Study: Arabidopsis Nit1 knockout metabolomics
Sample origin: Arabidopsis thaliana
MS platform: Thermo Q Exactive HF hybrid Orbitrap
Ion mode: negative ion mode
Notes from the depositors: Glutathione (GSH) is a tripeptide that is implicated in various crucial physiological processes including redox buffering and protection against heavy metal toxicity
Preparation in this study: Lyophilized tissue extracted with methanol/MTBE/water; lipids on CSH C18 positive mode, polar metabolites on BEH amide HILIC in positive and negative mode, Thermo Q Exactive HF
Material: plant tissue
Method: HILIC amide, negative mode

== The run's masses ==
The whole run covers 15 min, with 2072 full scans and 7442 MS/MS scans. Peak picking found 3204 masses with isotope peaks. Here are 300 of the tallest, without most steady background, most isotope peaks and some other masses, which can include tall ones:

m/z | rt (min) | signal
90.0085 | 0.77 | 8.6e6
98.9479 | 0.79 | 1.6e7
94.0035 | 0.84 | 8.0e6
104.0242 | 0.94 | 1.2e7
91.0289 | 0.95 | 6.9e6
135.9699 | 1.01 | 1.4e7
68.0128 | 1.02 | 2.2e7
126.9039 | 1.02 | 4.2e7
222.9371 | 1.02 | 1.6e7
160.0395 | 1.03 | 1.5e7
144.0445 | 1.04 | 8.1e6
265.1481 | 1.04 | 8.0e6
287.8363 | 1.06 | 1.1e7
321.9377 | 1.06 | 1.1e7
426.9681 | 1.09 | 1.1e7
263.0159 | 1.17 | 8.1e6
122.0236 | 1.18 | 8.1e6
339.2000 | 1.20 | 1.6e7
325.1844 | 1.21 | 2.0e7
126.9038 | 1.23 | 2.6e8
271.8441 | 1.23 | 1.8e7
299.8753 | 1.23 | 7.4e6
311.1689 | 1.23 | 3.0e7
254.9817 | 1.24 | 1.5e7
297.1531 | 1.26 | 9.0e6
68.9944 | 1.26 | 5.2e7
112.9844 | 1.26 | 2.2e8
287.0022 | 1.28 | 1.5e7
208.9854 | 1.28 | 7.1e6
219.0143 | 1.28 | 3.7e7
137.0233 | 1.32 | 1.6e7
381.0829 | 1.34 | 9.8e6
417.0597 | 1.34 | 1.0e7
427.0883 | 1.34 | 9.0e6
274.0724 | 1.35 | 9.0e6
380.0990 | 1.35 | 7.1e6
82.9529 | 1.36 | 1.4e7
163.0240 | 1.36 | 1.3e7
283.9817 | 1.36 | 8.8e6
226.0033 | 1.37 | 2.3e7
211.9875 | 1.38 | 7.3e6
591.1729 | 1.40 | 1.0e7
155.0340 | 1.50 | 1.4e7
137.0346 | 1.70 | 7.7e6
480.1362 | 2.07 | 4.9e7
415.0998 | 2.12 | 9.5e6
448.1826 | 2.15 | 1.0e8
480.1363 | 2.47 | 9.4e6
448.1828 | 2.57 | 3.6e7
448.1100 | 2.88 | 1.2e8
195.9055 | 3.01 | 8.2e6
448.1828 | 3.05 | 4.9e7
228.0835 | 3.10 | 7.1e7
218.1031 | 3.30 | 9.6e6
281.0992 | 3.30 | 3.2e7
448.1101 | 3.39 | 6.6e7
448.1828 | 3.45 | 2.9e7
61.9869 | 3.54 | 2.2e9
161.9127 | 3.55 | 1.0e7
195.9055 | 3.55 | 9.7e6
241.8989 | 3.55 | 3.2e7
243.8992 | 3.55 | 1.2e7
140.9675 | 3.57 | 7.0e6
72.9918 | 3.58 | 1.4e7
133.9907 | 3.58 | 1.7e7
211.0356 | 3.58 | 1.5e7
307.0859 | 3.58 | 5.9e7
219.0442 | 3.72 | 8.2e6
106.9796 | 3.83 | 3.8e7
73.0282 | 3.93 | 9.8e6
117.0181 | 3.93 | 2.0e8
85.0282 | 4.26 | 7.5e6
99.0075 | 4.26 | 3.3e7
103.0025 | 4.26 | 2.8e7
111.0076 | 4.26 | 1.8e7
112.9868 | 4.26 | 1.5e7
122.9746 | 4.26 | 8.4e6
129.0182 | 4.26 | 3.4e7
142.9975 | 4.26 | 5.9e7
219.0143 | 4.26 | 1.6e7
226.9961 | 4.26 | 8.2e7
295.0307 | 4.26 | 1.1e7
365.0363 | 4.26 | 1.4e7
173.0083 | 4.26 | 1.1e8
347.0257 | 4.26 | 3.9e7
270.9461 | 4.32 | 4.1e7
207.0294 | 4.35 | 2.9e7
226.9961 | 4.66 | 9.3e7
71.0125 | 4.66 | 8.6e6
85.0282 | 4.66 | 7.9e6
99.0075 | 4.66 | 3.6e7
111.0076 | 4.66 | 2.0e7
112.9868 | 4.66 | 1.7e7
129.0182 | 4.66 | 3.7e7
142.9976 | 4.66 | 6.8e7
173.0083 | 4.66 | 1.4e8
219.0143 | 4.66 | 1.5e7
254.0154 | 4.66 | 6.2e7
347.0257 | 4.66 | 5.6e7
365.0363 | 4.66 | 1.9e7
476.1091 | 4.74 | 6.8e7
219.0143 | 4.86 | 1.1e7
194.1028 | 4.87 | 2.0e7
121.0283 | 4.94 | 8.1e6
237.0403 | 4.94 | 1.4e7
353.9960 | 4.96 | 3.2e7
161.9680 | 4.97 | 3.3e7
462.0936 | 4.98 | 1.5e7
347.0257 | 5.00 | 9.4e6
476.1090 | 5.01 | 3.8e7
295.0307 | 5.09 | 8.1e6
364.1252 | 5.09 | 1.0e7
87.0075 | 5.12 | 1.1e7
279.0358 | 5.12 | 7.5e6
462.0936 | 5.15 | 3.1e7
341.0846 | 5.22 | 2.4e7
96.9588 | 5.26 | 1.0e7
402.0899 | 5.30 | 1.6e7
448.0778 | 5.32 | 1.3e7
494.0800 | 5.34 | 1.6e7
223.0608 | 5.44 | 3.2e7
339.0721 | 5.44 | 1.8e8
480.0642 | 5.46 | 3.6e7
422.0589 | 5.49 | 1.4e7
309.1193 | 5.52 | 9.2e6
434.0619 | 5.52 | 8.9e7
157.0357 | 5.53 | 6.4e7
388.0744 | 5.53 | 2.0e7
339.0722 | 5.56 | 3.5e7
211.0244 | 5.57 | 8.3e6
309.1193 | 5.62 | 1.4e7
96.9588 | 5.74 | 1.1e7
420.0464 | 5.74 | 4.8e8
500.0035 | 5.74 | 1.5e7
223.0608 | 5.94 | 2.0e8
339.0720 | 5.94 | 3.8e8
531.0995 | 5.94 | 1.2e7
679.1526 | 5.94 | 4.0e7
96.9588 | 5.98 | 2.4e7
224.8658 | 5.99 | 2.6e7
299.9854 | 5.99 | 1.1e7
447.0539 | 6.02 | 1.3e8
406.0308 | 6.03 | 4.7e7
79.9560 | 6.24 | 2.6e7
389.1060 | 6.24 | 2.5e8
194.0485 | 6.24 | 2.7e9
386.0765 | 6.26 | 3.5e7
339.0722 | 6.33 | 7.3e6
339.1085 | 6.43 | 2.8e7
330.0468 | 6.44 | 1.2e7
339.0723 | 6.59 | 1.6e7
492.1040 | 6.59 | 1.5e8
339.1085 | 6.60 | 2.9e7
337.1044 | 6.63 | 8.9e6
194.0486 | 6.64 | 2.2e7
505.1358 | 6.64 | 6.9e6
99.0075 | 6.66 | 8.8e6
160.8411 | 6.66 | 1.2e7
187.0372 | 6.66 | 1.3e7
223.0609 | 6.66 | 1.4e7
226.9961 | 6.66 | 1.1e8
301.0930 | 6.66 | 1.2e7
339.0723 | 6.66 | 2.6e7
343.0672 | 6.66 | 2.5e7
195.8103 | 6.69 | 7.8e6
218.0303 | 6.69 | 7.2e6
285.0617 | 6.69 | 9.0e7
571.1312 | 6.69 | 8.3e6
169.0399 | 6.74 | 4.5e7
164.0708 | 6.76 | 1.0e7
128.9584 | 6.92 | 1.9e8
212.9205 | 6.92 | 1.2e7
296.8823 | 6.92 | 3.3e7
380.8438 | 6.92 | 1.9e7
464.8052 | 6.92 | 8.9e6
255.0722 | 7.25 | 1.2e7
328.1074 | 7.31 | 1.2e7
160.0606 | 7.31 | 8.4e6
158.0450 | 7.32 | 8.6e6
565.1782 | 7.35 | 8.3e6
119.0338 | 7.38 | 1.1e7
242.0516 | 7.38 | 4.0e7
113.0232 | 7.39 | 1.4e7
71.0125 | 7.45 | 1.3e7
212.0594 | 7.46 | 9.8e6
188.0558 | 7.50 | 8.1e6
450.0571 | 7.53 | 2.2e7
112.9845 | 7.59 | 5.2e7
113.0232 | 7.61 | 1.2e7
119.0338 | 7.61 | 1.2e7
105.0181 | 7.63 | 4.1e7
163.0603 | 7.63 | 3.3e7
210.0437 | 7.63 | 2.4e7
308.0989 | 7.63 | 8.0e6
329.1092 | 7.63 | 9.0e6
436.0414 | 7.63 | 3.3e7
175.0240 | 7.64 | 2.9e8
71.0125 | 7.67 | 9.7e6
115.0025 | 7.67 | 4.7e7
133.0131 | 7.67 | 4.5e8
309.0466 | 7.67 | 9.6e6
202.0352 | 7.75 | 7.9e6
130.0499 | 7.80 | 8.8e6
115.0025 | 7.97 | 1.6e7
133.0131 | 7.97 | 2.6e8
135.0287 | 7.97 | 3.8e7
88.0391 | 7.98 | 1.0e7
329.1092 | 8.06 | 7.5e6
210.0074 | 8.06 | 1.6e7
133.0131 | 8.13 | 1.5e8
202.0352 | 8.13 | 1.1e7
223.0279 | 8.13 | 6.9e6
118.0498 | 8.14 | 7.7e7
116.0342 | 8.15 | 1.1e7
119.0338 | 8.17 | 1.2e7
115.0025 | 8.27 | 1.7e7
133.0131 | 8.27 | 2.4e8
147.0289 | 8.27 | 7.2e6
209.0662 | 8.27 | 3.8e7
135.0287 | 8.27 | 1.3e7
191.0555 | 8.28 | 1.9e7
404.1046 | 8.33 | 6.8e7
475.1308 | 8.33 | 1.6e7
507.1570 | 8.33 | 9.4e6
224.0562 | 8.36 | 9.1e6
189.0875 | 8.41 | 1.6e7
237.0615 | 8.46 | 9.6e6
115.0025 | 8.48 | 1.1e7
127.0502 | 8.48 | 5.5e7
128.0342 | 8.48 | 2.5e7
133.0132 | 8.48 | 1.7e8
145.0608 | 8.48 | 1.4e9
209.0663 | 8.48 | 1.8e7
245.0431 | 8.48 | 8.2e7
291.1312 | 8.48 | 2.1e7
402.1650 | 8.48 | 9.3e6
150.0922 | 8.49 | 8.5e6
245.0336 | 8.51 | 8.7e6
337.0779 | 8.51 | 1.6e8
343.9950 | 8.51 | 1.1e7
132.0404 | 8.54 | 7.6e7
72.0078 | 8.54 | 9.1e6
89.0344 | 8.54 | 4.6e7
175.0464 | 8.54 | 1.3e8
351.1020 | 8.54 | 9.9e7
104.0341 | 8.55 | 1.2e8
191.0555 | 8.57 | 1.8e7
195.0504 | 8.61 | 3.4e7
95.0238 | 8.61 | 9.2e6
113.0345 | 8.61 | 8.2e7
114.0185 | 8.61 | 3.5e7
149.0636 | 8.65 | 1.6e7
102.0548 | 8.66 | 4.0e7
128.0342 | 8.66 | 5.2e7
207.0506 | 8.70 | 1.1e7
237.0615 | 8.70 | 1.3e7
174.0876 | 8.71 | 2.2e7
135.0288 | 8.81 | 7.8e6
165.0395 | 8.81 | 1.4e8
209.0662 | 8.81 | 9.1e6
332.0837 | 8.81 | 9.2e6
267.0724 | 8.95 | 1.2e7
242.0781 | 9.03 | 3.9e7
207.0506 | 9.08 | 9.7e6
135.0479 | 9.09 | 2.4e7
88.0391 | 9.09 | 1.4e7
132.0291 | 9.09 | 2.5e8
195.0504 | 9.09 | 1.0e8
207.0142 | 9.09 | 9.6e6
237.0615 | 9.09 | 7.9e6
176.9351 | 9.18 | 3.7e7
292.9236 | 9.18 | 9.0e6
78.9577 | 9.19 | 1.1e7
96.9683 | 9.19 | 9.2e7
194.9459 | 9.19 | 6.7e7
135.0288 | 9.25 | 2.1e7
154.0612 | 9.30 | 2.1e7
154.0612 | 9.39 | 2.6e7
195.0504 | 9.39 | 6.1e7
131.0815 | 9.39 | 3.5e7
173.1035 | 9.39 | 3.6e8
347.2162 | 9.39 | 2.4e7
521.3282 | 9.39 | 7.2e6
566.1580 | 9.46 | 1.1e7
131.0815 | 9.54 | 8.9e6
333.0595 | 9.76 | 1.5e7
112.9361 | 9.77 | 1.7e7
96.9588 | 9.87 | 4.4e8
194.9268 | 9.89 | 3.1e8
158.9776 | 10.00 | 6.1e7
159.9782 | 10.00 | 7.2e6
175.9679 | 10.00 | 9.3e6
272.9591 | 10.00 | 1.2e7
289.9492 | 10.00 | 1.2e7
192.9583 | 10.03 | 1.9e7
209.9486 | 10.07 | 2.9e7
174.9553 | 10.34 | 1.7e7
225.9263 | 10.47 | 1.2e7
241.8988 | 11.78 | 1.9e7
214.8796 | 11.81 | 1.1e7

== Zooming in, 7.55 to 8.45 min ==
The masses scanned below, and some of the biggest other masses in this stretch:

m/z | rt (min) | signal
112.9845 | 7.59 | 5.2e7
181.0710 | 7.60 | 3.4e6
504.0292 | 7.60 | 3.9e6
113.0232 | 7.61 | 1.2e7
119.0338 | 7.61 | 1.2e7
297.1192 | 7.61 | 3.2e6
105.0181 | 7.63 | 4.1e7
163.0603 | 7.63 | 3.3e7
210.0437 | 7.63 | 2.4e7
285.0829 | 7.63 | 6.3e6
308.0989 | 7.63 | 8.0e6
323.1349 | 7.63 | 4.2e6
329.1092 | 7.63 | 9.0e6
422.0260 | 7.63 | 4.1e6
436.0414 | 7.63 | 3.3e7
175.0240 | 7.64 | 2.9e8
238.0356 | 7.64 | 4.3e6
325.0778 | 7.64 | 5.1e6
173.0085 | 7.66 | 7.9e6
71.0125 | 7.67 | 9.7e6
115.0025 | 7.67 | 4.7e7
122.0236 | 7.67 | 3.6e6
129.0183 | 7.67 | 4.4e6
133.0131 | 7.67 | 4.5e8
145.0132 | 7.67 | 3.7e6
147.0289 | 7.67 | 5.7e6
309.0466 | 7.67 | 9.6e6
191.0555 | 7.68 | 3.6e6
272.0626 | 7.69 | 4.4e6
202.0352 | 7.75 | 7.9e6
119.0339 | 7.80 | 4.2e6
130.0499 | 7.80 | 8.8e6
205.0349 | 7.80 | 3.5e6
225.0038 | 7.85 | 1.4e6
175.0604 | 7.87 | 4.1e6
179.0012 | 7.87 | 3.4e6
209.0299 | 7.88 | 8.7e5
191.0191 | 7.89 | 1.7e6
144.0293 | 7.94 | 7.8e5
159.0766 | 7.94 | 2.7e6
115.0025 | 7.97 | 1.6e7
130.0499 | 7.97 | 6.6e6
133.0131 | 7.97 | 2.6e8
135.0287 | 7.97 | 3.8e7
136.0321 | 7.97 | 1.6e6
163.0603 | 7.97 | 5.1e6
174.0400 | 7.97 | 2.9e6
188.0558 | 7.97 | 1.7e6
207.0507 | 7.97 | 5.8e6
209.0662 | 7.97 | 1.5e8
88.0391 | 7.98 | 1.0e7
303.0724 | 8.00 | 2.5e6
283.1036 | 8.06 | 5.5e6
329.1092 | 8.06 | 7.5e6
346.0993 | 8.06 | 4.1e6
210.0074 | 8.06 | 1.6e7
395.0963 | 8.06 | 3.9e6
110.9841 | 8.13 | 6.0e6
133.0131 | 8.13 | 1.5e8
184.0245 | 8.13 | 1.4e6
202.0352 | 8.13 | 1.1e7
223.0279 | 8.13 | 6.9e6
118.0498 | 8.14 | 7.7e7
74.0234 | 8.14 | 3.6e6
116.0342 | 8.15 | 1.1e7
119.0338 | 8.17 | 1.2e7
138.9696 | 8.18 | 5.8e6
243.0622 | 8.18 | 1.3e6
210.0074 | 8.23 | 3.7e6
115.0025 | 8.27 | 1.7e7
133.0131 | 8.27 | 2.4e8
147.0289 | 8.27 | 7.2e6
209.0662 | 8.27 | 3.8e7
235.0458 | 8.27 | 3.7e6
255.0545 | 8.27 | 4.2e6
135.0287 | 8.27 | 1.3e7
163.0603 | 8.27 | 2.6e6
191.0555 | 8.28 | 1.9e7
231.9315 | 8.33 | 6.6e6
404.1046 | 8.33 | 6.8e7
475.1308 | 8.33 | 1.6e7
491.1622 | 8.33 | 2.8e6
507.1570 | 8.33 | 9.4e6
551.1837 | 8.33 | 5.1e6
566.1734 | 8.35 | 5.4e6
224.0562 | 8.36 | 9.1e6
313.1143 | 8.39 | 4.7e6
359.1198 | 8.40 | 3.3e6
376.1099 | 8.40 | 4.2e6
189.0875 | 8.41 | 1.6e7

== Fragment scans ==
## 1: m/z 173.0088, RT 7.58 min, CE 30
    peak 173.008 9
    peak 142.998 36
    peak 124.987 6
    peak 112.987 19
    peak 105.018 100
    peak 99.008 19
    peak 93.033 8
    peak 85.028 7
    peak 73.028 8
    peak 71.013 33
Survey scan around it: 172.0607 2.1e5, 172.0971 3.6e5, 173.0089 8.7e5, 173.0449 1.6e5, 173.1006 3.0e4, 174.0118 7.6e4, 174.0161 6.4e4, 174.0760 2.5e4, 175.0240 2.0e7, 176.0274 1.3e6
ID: Ion formula C6H5O6-; adduct and structure open. Confidence 0.92.
Annotated peaks:
71.013 = C3H3O2-
73.028 = C3H5O2-
85.028 = C4H5O2-
99.008 = C4H3O3-
112.987 = C4HO4-
142.998 = C5H3O5-
173.008 = C6H5O6- (precursor)

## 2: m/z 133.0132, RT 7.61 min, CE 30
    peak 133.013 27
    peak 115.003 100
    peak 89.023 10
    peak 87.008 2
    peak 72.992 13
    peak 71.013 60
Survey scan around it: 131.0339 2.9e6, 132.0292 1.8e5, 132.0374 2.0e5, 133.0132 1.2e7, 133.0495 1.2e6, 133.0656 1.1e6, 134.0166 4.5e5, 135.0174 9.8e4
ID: [M-H]- of Malic acid (C4H6O5); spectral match. O=C(O)CC(O)C(=O)O.
Annotated peaks:
71.013 = C3H3O2-
72.992 = C2HO3-
87.008 = C3H3O3-
89.023 = C3H5O3-
115.003 = C4H3O4-
133.013 = C4H5O5- (precursor)

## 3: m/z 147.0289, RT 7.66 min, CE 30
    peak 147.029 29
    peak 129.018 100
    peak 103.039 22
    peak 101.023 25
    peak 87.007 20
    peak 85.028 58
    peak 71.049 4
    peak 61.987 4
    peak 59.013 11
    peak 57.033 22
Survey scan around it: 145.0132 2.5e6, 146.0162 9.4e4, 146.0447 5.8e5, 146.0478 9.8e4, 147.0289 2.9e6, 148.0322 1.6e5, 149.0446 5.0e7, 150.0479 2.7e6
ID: Ion formula C5H7O5-; adduct and structure open. Confidence 0.92. Likely class: Hydroxy acids and derivatives.
Annotated peaks:
57.033 = C3H5O-
59.013 = C2H3O2-
85.028 = C4H5O2-
87.007 = C3H3O3-
101.023 = C4H5O3-
103.039 = C4H7O3-
129.018 = C5H5O4-
147.029 = C5H7O5- (precursor)

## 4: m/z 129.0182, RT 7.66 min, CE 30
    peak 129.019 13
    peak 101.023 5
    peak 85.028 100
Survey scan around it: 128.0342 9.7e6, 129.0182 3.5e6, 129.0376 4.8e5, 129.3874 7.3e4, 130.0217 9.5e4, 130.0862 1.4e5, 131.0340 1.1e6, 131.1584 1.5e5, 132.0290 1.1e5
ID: Ion formula C5H5O4-; adduct and structure open. May be an in-source fragment. Confidence 1.00.
Annotated peaks:
85.028 = C4H5O2-
101.023 = C4H5O3-
129.019 = C5H5O4- (precursor)

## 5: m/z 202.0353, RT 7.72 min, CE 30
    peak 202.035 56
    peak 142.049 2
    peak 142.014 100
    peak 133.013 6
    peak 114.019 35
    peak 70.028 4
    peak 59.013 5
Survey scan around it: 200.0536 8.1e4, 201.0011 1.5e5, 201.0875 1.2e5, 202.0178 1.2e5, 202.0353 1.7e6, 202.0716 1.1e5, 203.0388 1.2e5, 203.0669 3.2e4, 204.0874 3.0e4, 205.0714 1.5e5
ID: Tentative composition C7H8NO6-. Confidence 0.73.
Annotated peaks:
59.013 = C2H3O2-
114.019 = C4H4NO3-
133.013 = C4H5O5-
142.014 = C5H4NO4-
202.035 = C7H8NO6- (precursor)

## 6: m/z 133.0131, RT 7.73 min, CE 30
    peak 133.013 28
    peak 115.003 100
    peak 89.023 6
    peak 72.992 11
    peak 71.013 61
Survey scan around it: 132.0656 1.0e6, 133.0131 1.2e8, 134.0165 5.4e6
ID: Ion formula C4H5O5-; adduct and structure open. Confidence 0.92.
Annotated peaks:
71.013 = C3H3O2-
72.992 = C2HO3-
89.023 = C3H5O3-
115.003 = C4H3O4-
133.013 = C4H5O5- (precursor)

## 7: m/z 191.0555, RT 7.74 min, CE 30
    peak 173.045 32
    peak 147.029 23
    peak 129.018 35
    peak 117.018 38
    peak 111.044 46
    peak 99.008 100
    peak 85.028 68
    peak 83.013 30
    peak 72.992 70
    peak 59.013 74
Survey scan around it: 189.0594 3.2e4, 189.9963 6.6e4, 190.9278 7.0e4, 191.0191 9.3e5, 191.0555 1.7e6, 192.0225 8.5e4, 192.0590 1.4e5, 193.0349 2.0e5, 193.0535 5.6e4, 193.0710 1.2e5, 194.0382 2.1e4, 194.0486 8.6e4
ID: Level 3: related to the [M-H-H2O]- ion of Gluconic acid, O=C(O)C(O)C(O)C(O)C(O)CO, with +CH2 (+14.0157 Da). That gives C7H11O6-. The scaffold is a hypothesis.
Annotated peaks:
59.013 = C2H3O2-
72.992 = C2HO3-
83.013 = C4H3O2-
85.028 = C4H5O2-
99.008 = C4H3O3-
111.044 = C6H7O2-
117.018 = C4H5O4-
129.018 = C5H5O4-
173.045 = C7H9O5-

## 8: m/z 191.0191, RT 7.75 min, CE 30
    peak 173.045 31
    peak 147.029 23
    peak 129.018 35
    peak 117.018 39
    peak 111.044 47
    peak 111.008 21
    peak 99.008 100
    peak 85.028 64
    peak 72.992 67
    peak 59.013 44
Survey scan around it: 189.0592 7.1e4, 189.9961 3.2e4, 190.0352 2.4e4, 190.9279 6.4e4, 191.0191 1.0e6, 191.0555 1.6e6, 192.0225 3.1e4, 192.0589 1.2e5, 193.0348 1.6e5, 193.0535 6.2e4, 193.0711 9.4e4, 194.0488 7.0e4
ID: Ion formula C6H7O7-; adduct and structure open. Confidence 0.99.
Annotated peaks:
59.013 = C2H3O2-
72.992 = C2HO3-
85.028 = C4H5O2-
99.008 = C4H3O3-
111.008 = C5H3O3-
117.018 = C4H5O4-
129.018 = C5H5O4-
147.029 = C5H7O5-

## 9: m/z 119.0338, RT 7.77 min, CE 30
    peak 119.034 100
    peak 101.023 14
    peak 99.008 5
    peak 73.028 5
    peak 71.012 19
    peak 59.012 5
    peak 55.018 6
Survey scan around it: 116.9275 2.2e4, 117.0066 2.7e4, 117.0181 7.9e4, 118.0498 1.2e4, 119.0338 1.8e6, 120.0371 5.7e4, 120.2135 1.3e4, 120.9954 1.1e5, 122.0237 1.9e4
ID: Ion formula C4H7O4-; adduct and structure open. Confidence 0.92.
Annotated peaks:
55.018 = C3H3O-
59.012 = C2H3O2-
71.012 = C3H3O2-
73.028 = C3H5O2-
101.023 = C4H5O3-
119.034 = C4H7O4- (precursor)

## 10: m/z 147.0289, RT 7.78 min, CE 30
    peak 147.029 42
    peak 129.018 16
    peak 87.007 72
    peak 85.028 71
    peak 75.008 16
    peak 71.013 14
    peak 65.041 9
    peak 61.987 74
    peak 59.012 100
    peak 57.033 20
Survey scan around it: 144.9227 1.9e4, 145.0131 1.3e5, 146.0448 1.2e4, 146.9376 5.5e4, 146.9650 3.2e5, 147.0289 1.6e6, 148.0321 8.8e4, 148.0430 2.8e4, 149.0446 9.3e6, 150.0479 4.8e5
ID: Ion formula C5H7O5-; adduct and structure open. Confidence 0.92.
Annotated peaks:
57.033 = C3H5O-
59.012 = C2H3O2-
71.013 = C3H3O2-
75.008 = C2H3O3-
85.028 = C4H5O2-
87.007 = C3H3O3-
129.018 = C5H5O4-
147.029 = C5H7O5- (precursor)

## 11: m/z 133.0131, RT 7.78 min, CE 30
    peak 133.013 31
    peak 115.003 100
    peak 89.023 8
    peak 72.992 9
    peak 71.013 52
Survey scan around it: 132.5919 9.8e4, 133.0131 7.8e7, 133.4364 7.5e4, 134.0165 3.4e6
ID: Ion formula C4H5O5-; adduct and structure open. Confidence 0.92.
Annotated peaks:
71.013 = C3H3O2-
72.992 = C2HO3-
89.023 = C3H5O3-
115.003 = C4H3O4-
133.013 = C4H5O5- (precursor)

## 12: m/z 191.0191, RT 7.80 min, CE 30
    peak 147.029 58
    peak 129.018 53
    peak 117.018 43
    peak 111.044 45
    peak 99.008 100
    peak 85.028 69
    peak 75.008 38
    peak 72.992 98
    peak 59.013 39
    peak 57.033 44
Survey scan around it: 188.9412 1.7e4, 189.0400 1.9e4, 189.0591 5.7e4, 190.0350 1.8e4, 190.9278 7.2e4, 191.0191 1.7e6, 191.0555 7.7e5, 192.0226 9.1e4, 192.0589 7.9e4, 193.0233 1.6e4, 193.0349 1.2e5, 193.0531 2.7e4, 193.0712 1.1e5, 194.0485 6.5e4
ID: C6H7O7-; most likely C6H8O7 as [M-H]-. No structure assigned. Confidence 0.95.
Ranked candidates for C6H8O7 [M-H]-:
galactaro-1,5-lactone, O=C1OC(C(=O)O)C(O)C(O)C1O: 0.14
Glucaro-1,4-lactone, O=C1OC(C(O)C(=O)O)C(O)C1O: 0.10
O=C(O)C(=O)C(O)CC(O)C(=O)O (in silico): 0.04
something else: 0.72
Annotated peaks:
57.033 = C3H5O-
59.013 = C2H3O2-
72.992 = C2HO3-
75.008 = C2H3O3-
85.028 = C4H5O2-
99.008 = C4H3O3-
117.018 = C4H5O4-
129.018 = C5H5O4-
147.029 = C5H7O5-

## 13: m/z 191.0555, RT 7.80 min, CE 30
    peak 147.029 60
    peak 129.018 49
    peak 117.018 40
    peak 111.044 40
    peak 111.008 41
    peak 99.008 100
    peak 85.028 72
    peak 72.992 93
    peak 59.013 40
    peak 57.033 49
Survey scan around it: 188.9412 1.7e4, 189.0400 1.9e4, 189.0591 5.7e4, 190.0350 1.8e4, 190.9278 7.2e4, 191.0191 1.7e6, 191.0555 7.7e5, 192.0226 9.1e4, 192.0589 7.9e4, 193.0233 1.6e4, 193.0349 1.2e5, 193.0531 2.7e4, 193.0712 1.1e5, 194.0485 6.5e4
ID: Ion formula C7H11O6-; adduct and structure open. Confidence 1.00.
Annotated peaks:
57.033 = C3H5O-
59.013 = C2H3O2-
72.992 = C2HO3-
85.028 = C4H5O2-
99.008 = C4H3O3-
111.008 = C5H3O3-
111.044 = C6H7O2-
117.018 = C4H5O4-
129.018 = C5H5O4-
147.029 = C5H7O5-

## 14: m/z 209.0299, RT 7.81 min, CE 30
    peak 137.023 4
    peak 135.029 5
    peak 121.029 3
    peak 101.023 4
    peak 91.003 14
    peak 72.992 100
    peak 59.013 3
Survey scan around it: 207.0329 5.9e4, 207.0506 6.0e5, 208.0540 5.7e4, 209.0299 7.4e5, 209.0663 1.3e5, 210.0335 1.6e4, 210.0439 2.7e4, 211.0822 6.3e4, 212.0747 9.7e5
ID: Ion formula C6H9O8-; adduct and structure open. Confidence 0.94.
Annotated peaks:
72.992 = C2HO3-
91.003 = C2H3O4-
135.029 = C4H7O5-

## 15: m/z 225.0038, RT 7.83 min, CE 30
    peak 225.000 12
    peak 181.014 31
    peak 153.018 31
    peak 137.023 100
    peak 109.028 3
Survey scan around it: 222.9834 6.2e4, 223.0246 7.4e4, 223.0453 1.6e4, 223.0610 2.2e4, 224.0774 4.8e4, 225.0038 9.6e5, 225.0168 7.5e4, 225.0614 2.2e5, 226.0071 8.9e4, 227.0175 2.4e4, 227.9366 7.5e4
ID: Ion formula C9H5O7-; adduct and structure open. Confidence 1.00.
Annotated peaks:
137.023 = C7H5O3-
153.018 = C7H5O4-
181.014 = C8H5O5-
225.000 = C9H5O7- (precursor)

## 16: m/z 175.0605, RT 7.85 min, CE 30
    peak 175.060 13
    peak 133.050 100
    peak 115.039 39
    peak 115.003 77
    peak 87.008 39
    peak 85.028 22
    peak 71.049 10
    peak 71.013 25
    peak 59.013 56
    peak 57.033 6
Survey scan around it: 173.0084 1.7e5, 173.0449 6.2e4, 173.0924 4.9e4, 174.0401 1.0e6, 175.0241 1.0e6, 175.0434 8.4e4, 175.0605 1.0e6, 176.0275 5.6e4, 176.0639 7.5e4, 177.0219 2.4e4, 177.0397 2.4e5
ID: Ion formula C7H11O5-; adduct and structure open. Confidence 0.91.
Annotated peaks:
57.033 = C3H5O-
59.013 = C2H3O2-
71.013 = C3H3O2-
71.049 = C4H7O-
85.028 = C4H5O2-
87.008 = C3H3O3-
115.003 = C4H3O4-
115.039 = C5H7O3-
133.050 = C5H9O4-
175.060 = C7H11O5- (precursor)

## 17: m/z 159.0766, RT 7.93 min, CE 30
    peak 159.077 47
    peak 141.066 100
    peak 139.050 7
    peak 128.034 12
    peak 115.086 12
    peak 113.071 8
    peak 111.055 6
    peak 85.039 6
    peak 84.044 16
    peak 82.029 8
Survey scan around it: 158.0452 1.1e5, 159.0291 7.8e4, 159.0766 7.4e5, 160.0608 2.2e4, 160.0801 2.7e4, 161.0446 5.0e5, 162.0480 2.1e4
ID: Level 3: related to the [M-H]- ion of Theanine, CCNC(=O)CCC(N)C(=O)O, with -CH2 (-14.0157 Da). Likely C6H12N2O3, observed as [M-H]-. Most simply one CH2 fewer (demethylated form or lower homolog), position undetermined.
Annotated peaks:
82.029 = C4H4NO-
84.044 = C4H6NO-
85.039 = C3H5N2O-
111.055 = C5H7N2O-
113.071 = C5H9N2O-
115.086 = C5H11N2O-
128.034 = C5H6NO3-
141.066 = C6H9N2O2-
159.077 = C6H11N2O3- (precursor)

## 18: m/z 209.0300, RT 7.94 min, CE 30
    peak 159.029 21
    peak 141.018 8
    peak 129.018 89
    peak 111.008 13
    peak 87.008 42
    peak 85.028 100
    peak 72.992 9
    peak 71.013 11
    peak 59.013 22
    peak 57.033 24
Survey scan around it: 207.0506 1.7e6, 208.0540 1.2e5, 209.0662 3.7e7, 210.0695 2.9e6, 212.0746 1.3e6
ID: Ion formula C6H9O8-; adduct and structure open. Confidence 1.00.
Annotated peaks:
57.033 = C3H5O-
59.013 = C2H3O2-
71.013 = C3H3O2-
72.992 = C2HO3-
85.028 = C4H5O2-
87.008 = C3H3O3-
111.008 = C5H3O3-
129.018 = C5H5O4-

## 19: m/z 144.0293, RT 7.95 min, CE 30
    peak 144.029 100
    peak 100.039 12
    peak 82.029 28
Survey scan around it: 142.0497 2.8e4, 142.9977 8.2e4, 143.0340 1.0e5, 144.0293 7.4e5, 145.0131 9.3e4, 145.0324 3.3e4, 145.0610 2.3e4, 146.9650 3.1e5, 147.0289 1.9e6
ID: C5H6NO4-; most likely C5H7NO4 as [M-H]-. No structure assigned. Confidence 0.93.
Ranked candidates for C5H7NO4 [M-H]-:
4-hydroxy-5-oxopyrrolidine-2-carboxylic acid, O=C1NC(C(=O)O)CC1O: 0.07
2-iminopentanedioic acid, N=C(CCC(=O)O)C(=O)O: 0.04
1-hydroxy-5-oxopyrrolidine-2-carboxylic acid, O=C(O)C1CCC(=O)N1O: 0.03
something else: 0.86
Annotated peaks:
82.029 = C4H4NO-
100.039 = C4H6NO2-
144.029 = C5H6NO4- (precursor)

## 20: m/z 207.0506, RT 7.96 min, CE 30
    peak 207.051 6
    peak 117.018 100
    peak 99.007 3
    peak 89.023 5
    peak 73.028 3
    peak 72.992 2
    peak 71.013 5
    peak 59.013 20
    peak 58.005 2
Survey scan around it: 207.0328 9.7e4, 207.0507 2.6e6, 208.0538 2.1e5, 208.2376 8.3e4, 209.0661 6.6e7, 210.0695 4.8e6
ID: Ion formula C7H11O7-; adduct and structure open. Confidence 1.00.
Annotated peaks:
59.013 = C2H3O2-
71.013 = C3H3O2-
89.023 = C3H5O3-
117.018 = C4H5O4-
207.051 = C7H11O7- (precursor)

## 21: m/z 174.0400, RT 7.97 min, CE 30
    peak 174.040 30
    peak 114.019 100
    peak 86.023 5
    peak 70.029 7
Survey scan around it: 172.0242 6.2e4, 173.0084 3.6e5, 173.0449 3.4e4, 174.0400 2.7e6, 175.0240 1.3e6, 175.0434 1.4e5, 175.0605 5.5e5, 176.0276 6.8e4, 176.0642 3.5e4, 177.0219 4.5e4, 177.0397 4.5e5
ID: Ion formula C6H8NO5-; adduct and structure open. Confidence 0.99.
Annotated peaks:
70.029 = C3H4NO-
86.023 = C3H4NO2-
114.019 = C4H4NO3-
174.040 = C6H8NO5- (precursor)

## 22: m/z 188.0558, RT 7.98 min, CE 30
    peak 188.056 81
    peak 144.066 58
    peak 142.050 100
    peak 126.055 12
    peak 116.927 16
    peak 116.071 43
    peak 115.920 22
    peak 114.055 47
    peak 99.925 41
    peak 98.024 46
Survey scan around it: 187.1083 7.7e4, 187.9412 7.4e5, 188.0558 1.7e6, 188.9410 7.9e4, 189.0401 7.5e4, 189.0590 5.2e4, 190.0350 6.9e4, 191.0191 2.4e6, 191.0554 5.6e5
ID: Ion formula C7H10NO5-; adduct and structure open. Confidence 0.99.
Annotated peaks:
98.024 = C4H4NO2-
114.055 = C5H8NO2-
116.071 = C5H10NO2-
126.055 = C6H8NO2-
142.050 = C6H8NO3-
144.066 = C6H10NO3-
188.056 = C7H10NO5- (precursor)

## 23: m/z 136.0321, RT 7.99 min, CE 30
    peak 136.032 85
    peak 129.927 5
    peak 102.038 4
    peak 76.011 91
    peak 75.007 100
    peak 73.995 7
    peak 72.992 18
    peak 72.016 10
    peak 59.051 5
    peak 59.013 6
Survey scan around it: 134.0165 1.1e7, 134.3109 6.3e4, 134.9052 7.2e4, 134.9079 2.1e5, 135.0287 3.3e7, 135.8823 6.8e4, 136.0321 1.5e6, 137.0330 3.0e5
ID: Precursor loses C2H4O2 to 76.011. No confident formula. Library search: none.

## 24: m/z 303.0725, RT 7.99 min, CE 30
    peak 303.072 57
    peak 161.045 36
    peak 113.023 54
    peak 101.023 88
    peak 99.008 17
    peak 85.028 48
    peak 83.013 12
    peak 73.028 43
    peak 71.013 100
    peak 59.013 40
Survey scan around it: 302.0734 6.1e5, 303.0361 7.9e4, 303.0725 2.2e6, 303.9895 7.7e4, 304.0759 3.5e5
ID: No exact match. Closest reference: Phenylacetic acid + 2O, O-Hex, O=C(O)Cc1cc(O)ccc1OC1OC(CO)C(O)C(O)C1O ([M-H]- 329.0878), shifted by -26.0157 (-C2H2). Likely C12H16O9, observed as [M-H]-. The link is tentative.
Annotated peaks:
59.013 = C2H3O2-
71.013 = C3H3O2-
73.028 = C3H5O2-
83.013 = C4H3O2-
85.028 = C4H5O2-
99.008 = C4H3O3-
101.023 = C4H5O3-
113.023 = C5H5O3-
161.045 = C6H9O5-
303.072 = C12H15O9- (precursor)

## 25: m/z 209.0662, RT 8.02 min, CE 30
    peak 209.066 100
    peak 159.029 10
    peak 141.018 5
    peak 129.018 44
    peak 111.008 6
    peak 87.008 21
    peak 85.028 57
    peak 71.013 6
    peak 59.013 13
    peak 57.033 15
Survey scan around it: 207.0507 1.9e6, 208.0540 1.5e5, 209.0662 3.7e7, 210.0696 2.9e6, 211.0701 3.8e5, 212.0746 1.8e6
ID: C7H13O7-; most likely C7H14O7 as [M-H]-. No structure assigned. Confidence 0.99.
Ranked candidates for C7H14O7 [M-H]-:
2,4,5,6-tetrahydroxy-3-methoxyhexanoic acid, COC(C(O)C(=O)O)C(O)C(O)CO (in silico): 0.12
COC(CO)C(O)C(O)C(O)C(=O)O (in silico): 0.03
something else: 0.85
Annotated peaks:
57.033 = C3H5O-
59.013 = C2H3O2-
71.013 = C3H3O2-
85.028 = C4H5O2-
87.008 = C3H3O3-
111.008 = C5H3O3-
129.018 = C5H5O4-
141.018 = C6H5O4-
159.029 = C6H7O5-
209.066 = C7H13O7- (precursor)

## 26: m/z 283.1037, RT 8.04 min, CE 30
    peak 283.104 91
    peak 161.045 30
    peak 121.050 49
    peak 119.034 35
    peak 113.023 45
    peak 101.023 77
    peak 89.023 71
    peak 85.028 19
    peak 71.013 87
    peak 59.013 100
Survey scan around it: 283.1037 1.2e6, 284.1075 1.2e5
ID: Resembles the [M-H]- spectrum of Trehalose (OCC1OC(OC2OC(CO)C(O)C(O)C2O)C(O)C(O)C1O, m/z 341.1089); the precursor differs by -C2H2O2. Ion C10H19O9-, neutral C10H20O9.
Annotated peaks:
59.013 = C2H3O2-
71.013 = C3H3O2-
85.028 = C4H5O2-
89.023 = C3H5O3-
101.023 = C4H5O3-
113.023 = C5H5O3-
119.034 = C4H7O4-
121.050 = C4H9O4-
161.045 = C6H9O5-
283.104 = C10H19O9- (precursor)

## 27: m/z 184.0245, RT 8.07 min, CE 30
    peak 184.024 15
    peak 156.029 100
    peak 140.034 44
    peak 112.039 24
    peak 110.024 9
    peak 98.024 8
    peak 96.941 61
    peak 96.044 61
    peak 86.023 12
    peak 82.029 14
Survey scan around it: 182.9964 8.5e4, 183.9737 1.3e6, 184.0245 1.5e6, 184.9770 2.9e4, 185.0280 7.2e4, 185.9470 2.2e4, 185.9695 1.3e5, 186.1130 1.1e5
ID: C7H6NO5-; most likely C7H7NO5 as [M-H]-. No structure assigned. Confidence 0.72.
Annotated peaks:
82.029 = C4H4NO-
86.023 = C3H4NO2-
96.044 = C5H6NO-
98.024 = C4H4NO2-
110.024 = C5H4NO2-
112.039 = C5H6NO2-
140.034 = C6H6NO3-
156.029 = C6H6NO4-
184.024 = C7H6NO5- (precursor)

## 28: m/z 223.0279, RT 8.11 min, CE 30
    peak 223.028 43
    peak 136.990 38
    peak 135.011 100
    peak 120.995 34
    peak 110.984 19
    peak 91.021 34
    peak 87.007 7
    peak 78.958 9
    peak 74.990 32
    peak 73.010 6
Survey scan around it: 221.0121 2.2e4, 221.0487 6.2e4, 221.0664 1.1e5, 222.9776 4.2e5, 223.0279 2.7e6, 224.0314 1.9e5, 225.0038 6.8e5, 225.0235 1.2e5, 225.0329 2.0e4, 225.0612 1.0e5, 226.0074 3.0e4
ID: C7H11O6S-; most likely C7H12O6S as [M-H]-. No structure assigned. Confidence 1.00.
Ranked candidates for C7H12O6S [M-H]-:
O=C(O)C(O)CCSCC(O)C(=O)O (in silico): 0.16
CC(O)(CSCC(O)C(=O)O)C(=O)O (in silico): 0.03
something else: 0.81
Annotated peaks:
73.010 = C3H5S-
74.990 = C2H3OS-
87.007 = C3H3O3-
91.021 = C3H7OS-
120.995 = C3H5O3S-
135.011 = C4H7O3S-
136.990 = C3H5O4S-
223.028 = C7H11O6S- (precursor)

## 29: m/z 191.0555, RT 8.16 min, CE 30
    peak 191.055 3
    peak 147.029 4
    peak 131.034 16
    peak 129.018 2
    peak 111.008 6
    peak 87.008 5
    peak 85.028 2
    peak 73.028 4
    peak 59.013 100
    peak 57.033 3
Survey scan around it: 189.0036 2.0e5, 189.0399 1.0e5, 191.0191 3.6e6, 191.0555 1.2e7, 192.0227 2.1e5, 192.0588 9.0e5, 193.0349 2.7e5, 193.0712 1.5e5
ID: Ion formula C7H11O6-; adduct and structure open. Confidence 0.99.
Annotated peaks:
59.013 = C2H3O2-
87.008 = C3H3O3-
111.008 = C5H3O3-
131.034 = C5H7O4-
191.055 = C7H11O6- (precursor)

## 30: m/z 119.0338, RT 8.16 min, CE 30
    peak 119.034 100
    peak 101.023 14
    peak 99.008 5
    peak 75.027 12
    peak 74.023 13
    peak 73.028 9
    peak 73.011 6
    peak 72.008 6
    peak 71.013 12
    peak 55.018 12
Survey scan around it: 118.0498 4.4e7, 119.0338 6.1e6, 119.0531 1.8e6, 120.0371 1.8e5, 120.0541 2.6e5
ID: Ion formula C4H7O4-; adduct and structure open. Confidence 0.92.
Annotated peaks:
55.018 = C3H3O-
71.013 = C3H3O2-
73.028 = C3H5O2-
101.023 = C4H5O3-
119.034 = C4H7O4- (precursor)

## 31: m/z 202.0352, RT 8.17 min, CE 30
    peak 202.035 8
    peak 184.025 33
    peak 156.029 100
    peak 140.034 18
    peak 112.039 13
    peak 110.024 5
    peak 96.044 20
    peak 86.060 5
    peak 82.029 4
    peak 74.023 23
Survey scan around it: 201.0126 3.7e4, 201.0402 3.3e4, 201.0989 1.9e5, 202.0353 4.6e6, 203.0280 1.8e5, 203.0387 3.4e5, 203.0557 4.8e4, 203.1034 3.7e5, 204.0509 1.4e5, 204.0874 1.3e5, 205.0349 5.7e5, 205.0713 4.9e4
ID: Ion formula C7H8NO6-; adduct and structure open. Confidence 1.00. Likely class: Carboxylic acids and derivatives.
Annotated peaks:
74.023 = C2H4NO2-
82.029 = C4H4NO-
86.060 = C4H8NO-
96.044 = C5H6NO-
110.024 = C5H4NO2-
112.039 = C5H6NO2-
140.034 = C6H6NO3-
156.029 = C6H6NO4-
184.025 = C7H6NO5-
202.035 = C7H8NO6- (precursor)

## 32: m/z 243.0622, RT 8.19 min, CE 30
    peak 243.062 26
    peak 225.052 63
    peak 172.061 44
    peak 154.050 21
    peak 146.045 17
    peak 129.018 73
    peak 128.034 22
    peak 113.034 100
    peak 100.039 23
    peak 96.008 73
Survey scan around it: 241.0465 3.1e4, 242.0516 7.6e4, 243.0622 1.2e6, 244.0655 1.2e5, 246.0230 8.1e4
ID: C9H11N2O6-; most likely C9H12N2O6 as [M-H]-. No structure assigned. Confidence 1.00.
Annotated peaks:
96.008 = C4H2NO2-
100.039 = C4H6NO2-
113.034 = C4H5N2O2-
128.034 = C5H6NO3-
129.018 = C5H5O4-
146.045 = C5H8NO4-
154.050 = C7H8NO3-
172.061 = C7H10NO4-
243.062 = C9H11N2O6- (precursor)

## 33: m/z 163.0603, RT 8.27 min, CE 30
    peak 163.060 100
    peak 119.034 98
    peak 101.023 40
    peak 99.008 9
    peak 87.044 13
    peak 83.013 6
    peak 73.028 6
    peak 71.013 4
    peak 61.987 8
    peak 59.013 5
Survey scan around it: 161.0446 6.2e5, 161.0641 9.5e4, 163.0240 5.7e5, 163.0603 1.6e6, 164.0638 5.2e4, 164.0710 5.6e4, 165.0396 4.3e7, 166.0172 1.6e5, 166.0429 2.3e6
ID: Tentative composition C6H11O5-. Confidence 0.83.
Annotated peaks:
59.013 = C2H3O2-
71.013 = C3H3O2-
73.028 = C3H5O2-
83.013 = C4H3O2-
87.044 = C4H7O2-
99.008 = C4H3O3-
101.023 = C4H5O3-
119.034 = C4H7O4-
163.060 = C6H11O5- (precursor)

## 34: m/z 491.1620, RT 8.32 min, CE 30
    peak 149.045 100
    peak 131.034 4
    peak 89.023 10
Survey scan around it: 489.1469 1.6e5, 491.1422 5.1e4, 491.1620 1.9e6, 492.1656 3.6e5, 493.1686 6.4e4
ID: Fragments with one fitting formula: 89.023 C3H5O3-. Formula candidates: C30H23N2O5- 0.09. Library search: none.

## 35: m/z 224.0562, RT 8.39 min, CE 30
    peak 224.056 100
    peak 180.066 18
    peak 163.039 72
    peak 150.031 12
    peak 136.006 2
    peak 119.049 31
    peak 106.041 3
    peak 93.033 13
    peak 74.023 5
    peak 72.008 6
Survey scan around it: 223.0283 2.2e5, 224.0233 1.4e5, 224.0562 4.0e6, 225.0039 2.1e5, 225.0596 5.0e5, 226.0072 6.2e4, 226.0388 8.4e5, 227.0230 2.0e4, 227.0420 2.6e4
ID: Ion formula C10H10NO5-; adduct and structure open. Confidence 1.00. Likely class: Carboxylic acids and derivatives.
Annotated peaks:
72.008 = C2H2NO2-
74.023 = C2H4NO2-
93.033 = C6H5O-
119.049 = C8H7O-
163.039 = C9H7O3-
180.066 = C9H10NO3-
224.056 = C10H10NO5- (precursor)

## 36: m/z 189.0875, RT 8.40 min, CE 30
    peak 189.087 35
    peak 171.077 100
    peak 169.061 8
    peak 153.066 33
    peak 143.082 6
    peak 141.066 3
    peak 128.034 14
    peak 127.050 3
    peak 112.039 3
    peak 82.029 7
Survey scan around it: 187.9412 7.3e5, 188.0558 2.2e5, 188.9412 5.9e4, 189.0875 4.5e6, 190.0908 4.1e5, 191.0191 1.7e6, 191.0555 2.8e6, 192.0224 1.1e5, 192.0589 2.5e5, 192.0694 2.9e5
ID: Ion formula C7H13N2O4-; adduct and structure open. Confidence 1.00.
Annotated peaks:
82.029 = C4H4NO-
128.034 = C5H6NO3-
143.082 = C6H11N2O2-
153.066 = C7H9N2O2-
171.077 = C7H11N2O3-
189.087 = C7H13N2O4- (precursor)

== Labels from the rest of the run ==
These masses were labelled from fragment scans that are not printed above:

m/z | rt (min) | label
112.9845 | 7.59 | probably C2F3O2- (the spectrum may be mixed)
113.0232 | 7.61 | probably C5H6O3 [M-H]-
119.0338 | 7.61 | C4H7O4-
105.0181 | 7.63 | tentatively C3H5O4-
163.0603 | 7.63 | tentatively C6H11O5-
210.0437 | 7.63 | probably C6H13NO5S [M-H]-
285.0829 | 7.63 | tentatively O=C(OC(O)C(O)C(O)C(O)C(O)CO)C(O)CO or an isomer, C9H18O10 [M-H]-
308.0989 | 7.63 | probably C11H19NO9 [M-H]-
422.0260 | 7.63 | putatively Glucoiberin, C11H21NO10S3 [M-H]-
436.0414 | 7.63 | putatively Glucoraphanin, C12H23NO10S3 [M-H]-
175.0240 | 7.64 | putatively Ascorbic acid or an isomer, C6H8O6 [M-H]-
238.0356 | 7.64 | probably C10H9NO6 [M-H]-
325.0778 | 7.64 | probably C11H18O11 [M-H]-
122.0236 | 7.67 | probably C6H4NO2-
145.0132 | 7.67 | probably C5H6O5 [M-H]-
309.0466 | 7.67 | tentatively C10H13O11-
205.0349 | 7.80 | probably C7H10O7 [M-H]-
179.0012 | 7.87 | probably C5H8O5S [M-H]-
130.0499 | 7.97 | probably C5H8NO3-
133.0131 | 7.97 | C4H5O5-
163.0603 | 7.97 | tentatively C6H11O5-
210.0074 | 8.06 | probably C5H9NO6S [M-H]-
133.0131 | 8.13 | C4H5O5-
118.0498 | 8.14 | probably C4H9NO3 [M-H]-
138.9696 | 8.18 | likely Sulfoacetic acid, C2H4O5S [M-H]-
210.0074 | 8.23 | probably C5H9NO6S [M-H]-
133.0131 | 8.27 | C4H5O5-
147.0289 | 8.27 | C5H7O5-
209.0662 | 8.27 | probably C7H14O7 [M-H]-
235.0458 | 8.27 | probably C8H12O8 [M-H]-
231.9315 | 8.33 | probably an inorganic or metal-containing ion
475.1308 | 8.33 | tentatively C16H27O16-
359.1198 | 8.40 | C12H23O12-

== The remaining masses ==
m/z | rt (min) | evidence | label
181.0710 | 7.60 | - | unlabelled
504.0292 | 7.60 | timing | probably [M-H+CH3COONa]- of the molecule that gives 422.0260 (putatively Glucoiberin)
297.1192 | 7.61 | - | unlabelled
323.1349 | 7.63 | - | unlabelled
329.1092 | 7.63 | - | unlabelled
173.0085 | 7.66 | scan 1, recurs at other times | C6H5O6- (perhaps background, or a peak's tail)
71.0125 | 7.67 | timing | probably an in-source fragment of the molecule that gives 133.0131 (putatively Malic acid)
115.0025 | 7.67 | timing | probably [M-H-H2O]- of the molecule that gives 133.0131 (putatively Malic acid)
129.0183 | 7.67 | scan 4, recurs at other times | C5H5O4- (perhaps background, or a peak's tail)
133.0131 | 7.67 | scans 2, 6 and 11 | putatively Malic acid, C4H6O5 [M-H]-
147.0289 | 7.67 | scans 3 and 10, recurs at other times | C5H7O5- (perhaps background, or a peak's tail)
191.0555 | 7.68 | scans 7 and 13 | C7H11O6-
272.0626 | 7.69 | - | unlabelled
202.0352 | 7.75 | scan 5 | tentatively C7H8NO6-
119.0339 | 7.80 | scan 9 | C4H7O4-
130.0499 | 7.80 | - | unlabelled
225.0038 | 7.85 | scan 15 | C9H5O7-
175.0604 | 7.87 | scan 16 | C7H11O5-
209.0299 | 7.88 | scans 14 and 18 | C6H9O8-
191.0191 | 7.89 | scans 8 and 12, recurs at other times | probably C6H8O7 [M-H]- (perhaps background, or a peak's tail)
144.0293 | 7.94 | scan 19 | probably C5H7NO4 [M-H]-
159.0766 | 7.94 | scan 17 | probably C6H12N2O3 [M-H]-
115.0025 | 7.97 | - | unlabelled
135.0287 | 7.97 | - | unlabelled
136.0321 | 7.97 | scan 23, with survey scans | probably an isotope peak of 135.0287
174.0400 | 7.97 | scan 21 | C6H8NO5-
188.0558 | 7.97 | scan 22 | C7H10NO5-
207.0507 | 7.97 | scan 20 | C7H11O7-
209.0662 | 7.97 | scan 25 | probably C7H14O7 [M-H]-
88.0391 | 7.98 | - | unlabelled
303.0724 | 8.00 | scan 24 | probably C12H16O9 [M-H]-
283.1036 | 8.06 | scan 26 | probably C10H20O9 [M-H]-
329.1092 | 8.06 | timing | probably [M+HCOO]- of the molecule that gives 283.1036 (C10H20O9)
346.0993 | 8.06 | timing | probably [M+NO3]- of the molecule that gives 283.1036 (C10H20O9)
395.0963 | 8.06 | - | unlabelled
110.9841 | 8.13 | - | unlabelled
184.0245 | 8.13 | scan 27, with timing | C7H6NO5-, probably an in-source fragment of the molecule that gives 202.0352 (C7H8NO6-)
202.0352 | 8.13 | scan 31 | C7H8NO6-
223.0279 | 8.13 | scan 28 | probably C7H12O6S [M-H]-
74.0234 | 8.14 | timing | probably an in-source fragment of the molecule that gives 202.0352 (C7H8NO6-)
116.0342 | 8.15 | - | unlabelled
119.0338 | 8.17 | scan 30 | C4H7O4-
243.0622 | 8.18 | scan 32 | probably C9H12N2O6 [M-H]-
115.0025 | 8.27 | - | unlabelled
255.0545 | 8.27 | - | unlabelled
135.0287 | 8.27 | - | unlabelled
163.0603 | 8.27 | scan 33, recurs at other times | tentatively C6H11O5- (perhaps background, or a peak's tail)
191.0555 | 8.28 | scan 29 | C7H11O6-
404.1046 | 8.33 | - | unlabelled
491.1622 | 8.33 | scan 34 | unlabelled
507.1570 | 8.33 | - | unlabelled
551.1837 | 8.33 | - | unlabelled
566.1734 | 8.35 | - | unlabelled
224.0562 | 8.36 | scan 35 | C10H10NO5-
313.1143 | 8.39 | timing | probably [M-H]- of the molecule that gives 359.1198 (C11H22O10)
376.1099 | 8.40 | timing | probably [M+NO3]- of the molecule that gives 359.1198 (C11H22O10)
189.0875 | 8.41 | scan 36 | C7H13N2O4-

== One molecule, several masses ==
- At 7.63 min, 2 masses probably come from one molecule, putatively Glucoiberin (C11H21NO10S3): 422.0260 [M-H]- and 504.0292 [M-H+CH3COONa]-.
- At 7.67 min, 3 masses probably come from one molecule, putatively Malic acid (C4H6O5): 133.0131 [M-H]-, 115.0025 [M-H-H2O]- and 71.0125 fragment.
- At 8.06 min, 3 masses probably come from one molecule, C10H20O9: 283.1036 [M-H]-, 329.1092 [M+HCOO]- and 346.0993 [M+NO3]-.
- At 8.40 min, 3 masses probably come from one molecule, C11H22O10: 359.1198 [M+HCOO]-, 313.1143 [M-H]- and 376.1099 [M+NO3]-.